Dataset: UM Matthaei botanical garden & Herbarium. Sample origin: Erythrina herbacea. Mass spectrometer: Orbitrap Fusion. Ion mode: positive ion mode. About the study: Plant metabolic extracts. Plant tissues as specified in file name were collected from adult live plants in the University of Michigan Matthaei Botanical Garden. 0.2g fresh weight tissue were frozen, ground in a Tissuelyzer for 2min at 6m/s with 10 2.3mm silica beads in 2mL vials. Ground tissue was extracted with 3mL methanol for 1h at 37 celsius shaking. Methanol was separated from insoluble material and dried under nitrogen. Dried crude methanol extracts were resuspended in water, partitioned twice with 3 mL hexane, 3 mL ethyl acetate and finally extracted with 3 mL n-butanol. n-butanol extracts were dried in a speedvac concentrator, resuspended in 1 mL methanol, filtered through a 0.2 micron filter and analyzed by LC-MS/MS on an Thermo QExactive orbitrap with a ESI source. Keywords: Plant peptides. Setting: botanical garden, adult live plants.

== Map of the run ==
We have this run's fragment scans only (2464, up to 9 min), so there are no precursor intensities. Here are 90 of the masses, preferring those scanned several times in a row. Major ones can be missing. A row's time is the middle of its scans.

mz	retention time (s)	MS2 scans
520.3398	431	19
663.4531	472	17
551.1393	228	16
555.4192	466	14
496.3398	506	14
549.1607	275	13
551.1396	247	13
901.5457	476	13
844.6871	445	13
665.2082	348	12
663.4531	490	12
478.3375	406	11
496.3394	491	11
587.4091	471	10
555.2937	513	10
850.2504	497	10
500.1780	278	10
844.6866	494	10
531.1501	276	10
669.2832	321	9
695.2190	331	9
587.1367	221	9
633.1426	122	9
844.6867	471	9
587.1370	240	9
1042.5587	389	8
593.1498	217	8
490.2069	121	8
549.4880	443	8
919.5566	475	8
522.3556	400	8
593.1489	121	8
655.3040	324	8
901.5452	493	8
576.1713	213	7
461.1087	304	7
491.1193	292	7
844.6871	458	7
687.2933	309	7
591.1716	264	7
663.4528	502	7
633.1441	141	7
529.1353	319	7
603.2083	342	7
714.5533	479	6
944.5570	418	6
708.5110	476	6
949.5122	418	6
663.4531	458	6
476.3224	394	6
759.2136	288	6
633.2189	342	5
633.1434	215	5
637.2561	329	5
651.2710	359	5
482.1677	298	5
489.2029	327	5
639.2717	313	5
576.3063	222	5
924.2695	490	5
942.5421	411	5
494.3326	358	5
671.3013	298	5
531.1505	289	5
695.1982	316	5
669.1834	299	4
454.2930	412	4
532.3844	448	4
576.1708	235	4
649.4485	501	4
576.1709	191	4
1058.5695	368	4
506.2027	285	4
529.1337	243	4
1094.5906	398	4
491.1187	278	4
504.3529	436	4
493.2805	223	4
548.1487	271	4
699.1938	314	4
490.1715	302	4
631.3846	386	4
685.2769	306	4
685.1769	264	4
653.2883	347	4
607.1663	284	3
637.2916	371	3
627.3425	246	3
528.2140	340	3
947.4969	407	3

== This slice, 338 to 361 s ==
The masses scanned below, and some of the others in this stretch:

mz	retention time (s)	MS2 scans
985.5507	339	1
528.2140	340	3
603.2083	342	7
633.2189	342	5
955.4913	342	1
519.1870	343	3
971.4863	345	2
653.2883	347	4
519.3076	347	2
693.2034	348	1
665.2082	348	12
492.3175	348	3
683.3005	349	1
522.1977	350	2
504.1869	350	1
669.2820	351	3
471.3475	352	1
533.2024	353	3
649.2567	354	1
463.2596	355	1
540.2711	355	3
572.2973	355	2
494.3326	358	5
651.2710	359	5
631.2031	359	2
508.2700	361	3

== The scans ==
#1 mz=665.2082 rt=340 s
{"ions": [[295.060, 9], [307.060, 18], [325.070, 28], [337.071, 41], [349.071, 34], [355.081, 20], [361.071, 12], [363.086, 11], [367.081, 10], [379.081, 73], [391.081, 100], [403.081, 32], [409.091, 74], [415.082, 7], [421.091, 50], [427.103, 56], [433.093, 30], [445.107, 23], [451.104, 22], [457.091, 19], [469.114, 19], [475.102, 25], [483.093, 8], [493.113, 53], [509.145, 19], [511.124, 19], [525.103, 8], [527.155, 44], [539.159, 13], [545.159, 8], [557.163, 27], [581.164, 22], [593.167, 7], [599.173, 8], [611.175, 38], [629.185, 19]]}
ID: Ion C31H37O16+, likely [M+H]+ of C31H36O16; structure open.

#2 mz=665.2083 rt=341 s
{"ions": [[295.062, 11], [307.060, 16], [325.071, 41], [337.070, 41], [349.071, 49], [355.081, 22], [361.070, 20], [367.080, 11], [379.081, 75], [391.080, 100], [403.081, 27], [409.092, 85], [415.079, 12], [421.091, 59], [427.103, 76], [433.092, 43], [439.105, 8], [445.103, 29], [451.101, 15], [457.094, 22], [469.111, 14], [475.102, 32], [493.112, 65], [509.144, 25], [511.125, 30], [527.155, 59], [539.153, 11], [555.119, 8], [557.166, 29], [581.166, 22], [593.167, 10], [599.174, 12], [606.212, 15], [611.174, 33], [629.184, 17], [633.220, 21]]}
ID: Ion C31H37O16+, likely [M+H]+ of C31H36O16; structure open.

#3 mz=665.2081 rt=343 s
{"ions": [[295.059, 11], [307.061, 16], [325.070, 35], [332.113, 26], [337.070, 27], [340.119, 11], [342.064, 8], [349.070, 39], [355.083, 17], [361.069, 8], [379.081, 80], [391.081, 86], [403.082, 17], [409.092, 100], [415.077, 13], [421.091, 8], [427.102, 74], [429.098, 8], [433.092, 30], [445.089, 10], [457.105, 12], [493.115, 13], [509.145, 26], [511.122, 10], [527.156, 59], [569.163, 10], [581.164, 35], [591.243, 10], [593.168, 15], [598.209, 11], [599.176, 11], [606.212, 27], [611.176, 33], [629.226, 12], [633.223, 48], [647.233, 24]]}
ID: Ion C31H37O16+, likely [M+H]+ of C31H36O16; structure open. Estimated probability 0.95. Likely class: Flavonoids.
Fragment ions:
  307.061 C18H11O5+
  325.070 C18H13O6+
  337.070 C19H13O6+
  379.081 C21H15O7+
  409.092 C22H17O8+
  427.102 C22H19O9+
  527.156 C27H27O11+
  581.164 C30H29O12+
  593.168 C31H29O12+
  599.176 C30H31O13+
  611.176 C31H31O13+

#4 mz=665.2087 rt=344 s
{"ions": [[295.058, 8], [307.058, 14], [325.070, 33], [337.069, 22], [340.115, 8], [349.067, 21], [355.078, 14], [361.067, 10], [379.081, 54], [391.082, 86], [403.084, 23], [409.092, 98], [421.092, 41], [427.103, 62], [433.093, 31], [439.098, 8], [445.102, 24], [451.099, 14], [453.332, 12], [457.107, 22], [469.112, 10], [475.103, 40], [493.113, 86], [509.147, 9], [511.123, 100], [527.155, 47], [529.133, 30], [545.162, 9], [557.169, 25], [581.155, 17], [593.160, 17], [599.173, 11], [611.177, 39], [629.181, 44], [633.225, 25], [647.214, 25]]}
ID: Ion C31H37O16+, likely [M+H]+ of C31H36O16; structure open.

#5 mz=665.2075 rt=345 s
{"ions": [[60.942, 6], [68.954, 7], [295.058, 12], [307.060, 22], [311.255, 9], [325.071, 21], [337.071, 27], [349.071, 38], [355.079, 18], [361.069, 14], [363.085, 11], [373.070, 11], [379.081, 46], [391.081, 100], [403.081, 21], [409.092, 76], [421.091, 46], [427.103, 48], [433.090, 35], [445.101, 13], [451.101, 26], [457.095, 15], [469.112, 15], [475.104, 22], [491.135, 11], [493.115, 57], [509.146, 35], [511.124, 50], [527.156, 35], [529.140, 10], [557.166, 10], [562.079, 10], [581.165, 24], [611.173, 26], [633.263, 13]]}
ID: Ion C31H37O16+, likely [M+H]+ of C31H36O16; structure open.

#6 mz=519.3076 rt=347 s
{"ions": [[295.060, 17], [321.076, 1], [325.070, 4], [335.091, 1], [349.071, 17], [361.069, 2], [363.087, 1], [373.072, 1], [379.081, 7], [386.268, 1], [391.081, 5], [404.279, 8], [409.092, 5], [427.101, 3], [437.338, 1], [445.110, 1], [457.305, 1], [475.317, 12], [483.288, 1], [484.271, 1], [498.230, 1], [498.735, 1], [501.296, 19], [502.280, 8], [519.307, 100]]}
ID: Tentative composition C31H44NaO5+. Another ion of the same compound would help confirm this.

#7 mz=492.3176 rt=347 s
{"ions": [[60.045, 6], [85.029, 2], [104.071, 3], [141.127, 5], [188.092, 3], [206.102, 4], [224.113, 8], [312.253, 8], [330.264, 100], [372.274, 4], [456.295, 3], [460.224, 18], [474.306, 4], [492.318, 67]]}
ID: Tentative composition C24H46NO9+. Estimated probability 0.68. Likely class: Fatty Acyls.
Fragment ions:
  60.045 C2H6NO+
  141.127 C9H17O+
  224.113 C8H18NO6+
  330.264 C18H36NO4+
  372.274 C20H38NO5+
  474.306 C24H44NO8+
  492.318 precursor

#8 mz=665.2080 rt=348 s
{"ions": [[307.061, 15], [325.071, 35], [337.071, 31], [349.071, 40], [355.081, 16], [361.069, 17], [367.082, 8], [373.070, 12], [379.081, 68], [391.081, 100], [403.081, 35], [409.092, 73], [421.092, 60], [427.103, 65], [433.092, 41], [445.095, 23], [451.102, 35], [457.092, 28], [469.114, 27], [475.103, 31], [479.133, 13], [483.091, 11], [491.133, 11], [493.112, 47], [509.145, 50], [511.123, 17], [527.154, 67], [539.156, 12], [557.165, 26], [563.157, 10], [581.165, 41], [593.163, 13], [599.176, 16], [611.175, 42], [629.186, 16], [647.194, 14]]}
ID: Ion C31H37O16+, likely [M+H]+ of C31H36O16; structure open. Estimated probability 0.98. Likely class: Flavonoids.
Fragment ions:
  307.061 C18H11O5+
  325.071 C18H13O6+
  337.071 C19H13O6+
  349.071 C20H13O6+
  355.081 C19H15O7+
  367.082 C20H15O7+
  379.081 C21H15O7+
  409.092 C22H17O8+
  427.103 C22H19O9+
  469.114 C24H21O10+
  527.154 C27H27O11+
  539.156 C28H27O11+
  557.165 C28H29O12+
  581.165 C30H29O12+
  599.176 C30H31O13+
  611.175 C31H31O13+
  629.186 C31H33O14+

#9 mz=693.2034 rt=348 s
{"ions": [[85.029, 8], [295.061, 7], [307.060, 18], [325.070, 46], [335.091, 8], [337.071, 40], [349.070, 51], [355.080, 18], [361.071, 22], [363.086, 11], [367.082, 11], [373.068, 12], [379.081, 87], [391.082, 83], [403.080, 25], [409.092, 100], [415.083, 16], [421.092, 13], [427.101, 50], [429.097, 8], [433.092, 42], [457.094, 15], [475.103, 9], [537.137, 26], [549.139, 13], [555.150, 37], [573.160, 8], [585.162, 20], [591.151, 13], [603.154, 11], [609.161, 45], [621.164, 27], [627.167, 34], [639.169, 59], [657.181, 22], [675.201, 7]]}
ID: Tentative composition C32H37O17+. Estimated probability 0.60.
Fragment ions:
  85.029 C4H5O2+
  295.061 C17H11O5+
  307.060 C18H11O5+
  325.070 C18H13O6+
  335.091 C20H15O5+
  337.071 C19H13O6+
  349.070 C20H13O6+
  361.071 C21H13O6+
  363.086 C21H15O6+
  367.082 C20H15O7+
  379.081 C21H15O7+
  391.082 C22H15O7+
  409.092 C22H17O8+
  421.092 C23H17O8+
  549.139 C29H25O11+
  555.150 C28H27O12+
  573.160 C28H29O13+
  585.162 C29H29O13+
  591.151 C31H27O12+
  609.161 C31H29O13+
  657.181 C32H33O15+

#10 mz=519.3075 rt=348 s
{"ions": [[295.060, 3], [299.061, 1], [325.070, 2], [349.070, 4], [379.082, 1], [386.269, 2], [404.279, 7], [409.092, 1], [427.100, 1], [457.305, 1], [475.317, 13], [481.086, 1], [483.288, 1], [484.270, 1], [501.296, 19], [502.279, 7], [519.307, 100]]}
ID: Tentative composition C31H44NaO5+. Another ion of the same compound would help confirm this.

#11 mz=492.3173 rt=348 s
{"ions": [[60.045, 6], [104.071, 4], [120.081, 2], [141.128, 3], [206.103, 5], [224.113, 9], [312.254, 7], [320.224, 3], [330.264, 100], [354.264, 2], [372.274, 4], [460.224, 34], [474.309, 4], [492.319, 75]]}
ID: Tentative composition C24H46NO9+. Estimated probability 0.68. Likely class: Fatty Acyls.
Fragment ions:
  60.045 C2H6NO+
  104.071 C4H10NO2+
  206.103 C8H16NO5+
  224.113 C8H18NO6+
  312.254 C18H34NO3+
  330.264 C18H36NO4+
  492.319 precursor

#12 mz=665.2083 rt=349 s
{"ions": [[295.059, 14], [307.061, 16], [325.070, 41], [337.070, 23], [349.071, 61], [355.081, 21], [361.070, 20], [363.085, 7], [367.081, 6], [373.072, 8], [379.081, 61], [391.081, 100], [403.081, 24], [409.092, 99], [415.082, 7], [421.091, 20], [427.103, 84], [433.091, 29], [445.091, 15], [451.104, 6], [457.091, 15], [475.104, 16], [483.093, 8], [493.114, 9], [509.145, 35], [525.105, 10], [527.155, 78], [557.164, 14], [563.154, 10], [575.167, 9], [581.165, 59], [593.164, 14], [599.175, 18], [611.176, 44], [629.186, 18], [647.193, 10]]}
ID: Ion C31H37O16+, likely [M+H]+ of C31H36O16; structure open. Estimated probability 0.98. Likely class: Flavonoids.
Fragment ions:
  307.061 C18H11O5+
  325.070 C18H13O6+
  337.070 C19H13O6+
  349.071 C20H13O6+
  355.081 C19H15O7+
  361.070 C21H13O6+
  367.081 C20H15O7+
  379.081 C21H15O7+
  409.092 C22H17O8+
  427.103 C22H19O9+
  527.155 C27H27O11+
  557.164 C28H29O12+
  563.154 C30H27O11+
  581.165 C30H29O12+
  593.164 C31H29O12+
  611.176 C31H31O13+
  629.186 C31H33O14+

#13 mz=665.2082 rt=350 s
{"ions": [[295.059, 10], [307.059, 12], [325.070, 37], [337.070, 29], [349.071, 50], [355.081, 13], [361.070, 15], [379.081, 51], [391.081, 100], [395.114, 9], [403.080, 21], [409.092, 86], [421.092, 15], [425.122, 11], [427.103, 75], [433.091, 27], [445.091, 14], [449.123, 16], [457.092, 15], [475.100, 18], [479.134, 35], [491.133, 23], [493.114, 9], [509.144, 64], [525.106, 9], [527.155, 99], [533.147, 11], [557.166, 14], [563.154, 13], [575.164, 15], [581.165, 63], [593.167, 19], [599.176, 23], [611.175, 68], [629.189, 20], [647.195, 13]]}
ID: Ion C31H37O16+, likely [M+H]+ of C31H36O16; structure open. Estimated probability 0.96. Likely class: Flavonoids.
Fragment ions:
  325.070 C18H13O6+
  337.070 C19H13O6+
  349.071 C20H13O6+
  355.081 C19H15O7+
  361.070 C21H13O6+
  379.081 C21H15O7+
  395.114 C22H19O7+
  409.092 C22H17O8+
  427.103 C22H19O9+
  527.155 C27H27O11+
  557.166 C28H29O12+
  563.154 C30H27O11+
  581.165 C30H29O12+
  593.167 C31H29O12+
  599.176 C30H31O13+
  611.175 C31H31O13+

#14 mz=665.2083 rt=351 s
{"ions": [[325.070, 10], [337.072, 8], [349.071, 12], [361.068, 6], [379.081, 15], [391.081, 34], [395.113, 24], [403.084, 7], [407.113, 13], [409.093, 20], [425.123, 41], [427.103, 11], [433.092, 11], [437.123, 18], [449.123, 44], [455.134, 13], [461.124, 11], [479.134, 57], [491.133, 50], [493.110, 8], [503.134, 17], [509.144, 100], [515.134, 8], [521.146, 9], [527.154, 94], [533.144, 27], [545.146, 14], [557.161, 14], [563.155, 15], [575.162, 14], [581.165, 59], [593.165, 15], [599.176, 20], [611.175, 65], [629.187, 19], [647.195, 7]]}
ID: Ion C31H37O16+, likely [M+H]+ of C31H36O16; structure open. Estimated probability 0.81.
Fragment ions:
  337.072 C19H13O6+
  349.071 C20H13O6+
  379.081 C21H15O7+
  395.113 C22H19O7+
  407.113 C23H19O7+
  409.093 C22H17O8+
  425.123 C23H21O8+
  427.103 C22H19O9+
  437.123 C24H21O8+
  455.134 C24H23O9+
  503.134 C28H23O9+
  515.134 C29H23O9+
  521.146 C28H25O10+
  527.154 C27H27O11+
  533.144 C29H25O10+
  545.146 C30H25O10+
  563.155 C30H27O11+
  575.162 C24H31O16+
  581.165 C30H29O12+
  593.165 C31H29O12+
  599.176 C30H31O13+
  611.175 C31H31O13+
  629.187 C31H33O14+

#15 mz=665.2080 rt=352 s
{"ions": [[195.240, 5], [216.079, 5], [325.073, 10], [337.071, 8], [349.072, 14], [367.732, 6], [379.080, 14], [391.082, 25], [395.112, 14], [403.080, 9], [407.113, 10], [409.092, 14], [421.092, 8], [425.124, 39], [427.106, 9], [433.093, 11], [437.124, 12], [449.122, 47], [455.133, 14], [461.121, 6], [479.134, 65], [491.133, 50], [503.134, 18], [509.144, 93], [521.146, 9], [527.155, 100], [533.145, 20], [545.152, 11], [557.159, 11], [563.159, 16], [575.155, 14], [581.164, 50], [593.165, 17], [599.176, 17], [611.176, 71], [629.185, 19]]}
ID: Ion C31H37O16+, likely [M+H]+ of C31H36O16; structure open. Estimated probability 0.81.
Fragment ions:
  337.071 C19H13O6+
  349.072 C20H13O6+
  395.112 C22H19O7+
  407.113 C23H19O7+
  409.092 C22H17O8+
  425.124 C23H21O8+
  437.124 C24H21O8+
  455.133 C24H23O9+
  503.134 C28H23O9+
  521.146 C28H25O10+
  527.155 C27H27O11+
  533.145 C29H25O10+
  545.152 C23H29O15+
  575.155 C31H27O11+
  581.164 C30H29O12+
  593.165 C31H29O12+
  599.176 C30H31O13+
  611.176 C31H31O13+
  629.185 C31H33O14+

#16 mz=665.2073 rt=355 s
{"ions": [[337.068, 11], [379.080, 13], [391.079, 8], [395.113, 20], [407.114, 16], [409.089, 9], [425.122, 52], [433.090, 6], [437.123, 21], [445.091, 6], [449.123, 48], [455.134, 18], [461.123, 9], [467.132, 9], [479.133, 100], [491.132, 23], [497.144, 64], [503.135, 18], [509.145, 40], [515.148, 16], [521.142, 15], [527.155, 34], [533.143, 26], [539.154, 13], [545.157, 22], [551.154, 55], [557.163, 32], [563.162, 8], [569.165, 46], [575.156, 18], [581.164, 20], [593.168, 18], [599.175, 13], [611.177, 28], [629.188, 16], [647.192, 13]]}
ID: Ion C31H37O16+, likely [M+H]+ of C31H36O16; structure open. Estimated probability 0.78.
Fragment ions:
  395.113 C22H19O7+
  407.114 C23H19O7+
  425.122 C23H21O8+
  437.123 C24H21O8+
  455.134 C24H23O9+
  497.144 C26H25O10+
  503.135 C28H23O9+
  527.155 C27H27O11+
  539.154 C28H27O11+
  551.154 C29H27O11+
  563.162 C23H31O16+
  569.165 C29H29O12+
  575.156 C31H27O11+
  581.164 C30H29O12+
  611.177 C31H31O13+
  629.188 C31H33O14+

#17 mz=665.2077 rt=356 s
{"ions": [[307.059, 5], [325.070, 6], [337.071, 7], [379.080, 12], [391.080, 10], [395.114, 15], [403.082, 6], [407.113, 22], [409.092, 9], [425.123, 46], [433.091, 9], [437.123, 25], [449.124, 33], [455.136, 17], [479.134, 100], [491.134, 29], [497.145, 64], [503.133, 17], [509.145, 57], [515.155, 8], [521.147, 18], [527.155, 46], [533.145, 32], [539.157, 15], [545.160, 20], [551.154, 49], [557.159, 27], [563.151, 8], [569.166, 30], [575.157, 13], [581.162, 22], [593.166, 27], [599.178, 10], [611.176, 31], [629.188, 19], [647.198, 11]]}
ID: Ion C31H37O16+, likely [M+H]+ of C31H36O16; structure open. Estimated probability 0.78.
Fragment ions:
  337.071 C19H13O6+
  395.114 C22H19O7+
  407.113 C23H19O7+
  409.092 C22H17O8+
  425.123 C23H21O8+
  437.123 C24H21O8+
  455.136 C24H23O9+
  497.145 C26H25O10+
  515.155 C26H27O11+
  527.155 C27H27O11+
  533.145 C29H25O10+
  539.157 C28H27O11+
  569.166 C29H29O12+
  575.157 C31H27O11+
  593.166 C31H29O12+
  599.178 C30H31O13+
  611.176 C31H31O13+
  629.188 C31H33O14+
  647.198 C31H35O15+

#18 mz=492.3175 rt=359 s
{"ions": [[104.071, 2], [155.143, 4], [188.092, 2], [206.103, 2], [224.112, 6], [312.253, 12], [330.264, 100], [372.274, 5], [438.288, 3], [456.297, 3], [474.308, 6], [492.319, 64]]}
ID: Tentative composition C24H46NO9+. Estimated probability 0.68. Likely class: Fatty Acyls.
Fragment ions:
  155.143 C10H19O+
  224.112 C8H18NO6+
  312.253 C18H34NO3+
  330.264 C18H36NO4+
  372.274 C20H38NO5+
  474.308 C24H44NO8+
  492.319 precursor

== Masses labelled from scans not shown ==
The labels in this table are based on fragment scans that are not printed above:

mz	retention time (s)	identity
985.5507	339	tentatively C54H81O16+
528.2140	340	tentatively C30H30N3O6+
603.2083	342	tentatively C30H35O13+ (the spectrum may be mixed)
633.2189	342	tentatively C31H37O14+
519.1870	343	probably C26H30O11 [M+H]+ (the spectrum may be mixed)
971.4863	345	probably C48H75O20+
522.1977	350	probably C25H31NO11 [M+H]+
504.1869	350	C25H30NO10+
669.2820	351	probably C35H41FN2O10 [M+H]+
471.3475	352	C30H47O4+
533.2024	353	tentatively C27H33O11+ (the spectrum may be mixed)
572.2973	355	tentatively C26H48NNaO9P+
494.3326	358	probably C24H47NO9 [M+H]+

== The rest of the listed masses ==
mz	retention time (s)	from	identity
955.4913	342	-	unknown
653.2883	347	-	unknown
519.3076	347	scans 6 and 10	tentatively C31H44NaO5+
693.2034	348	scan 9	tentatively C32H37O17+
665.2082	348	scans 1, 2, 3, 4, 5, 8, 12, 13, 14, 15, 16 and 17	probably C31H36O16 [M+H]+
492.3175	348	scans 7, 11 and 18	tentatively C24H46NO9+
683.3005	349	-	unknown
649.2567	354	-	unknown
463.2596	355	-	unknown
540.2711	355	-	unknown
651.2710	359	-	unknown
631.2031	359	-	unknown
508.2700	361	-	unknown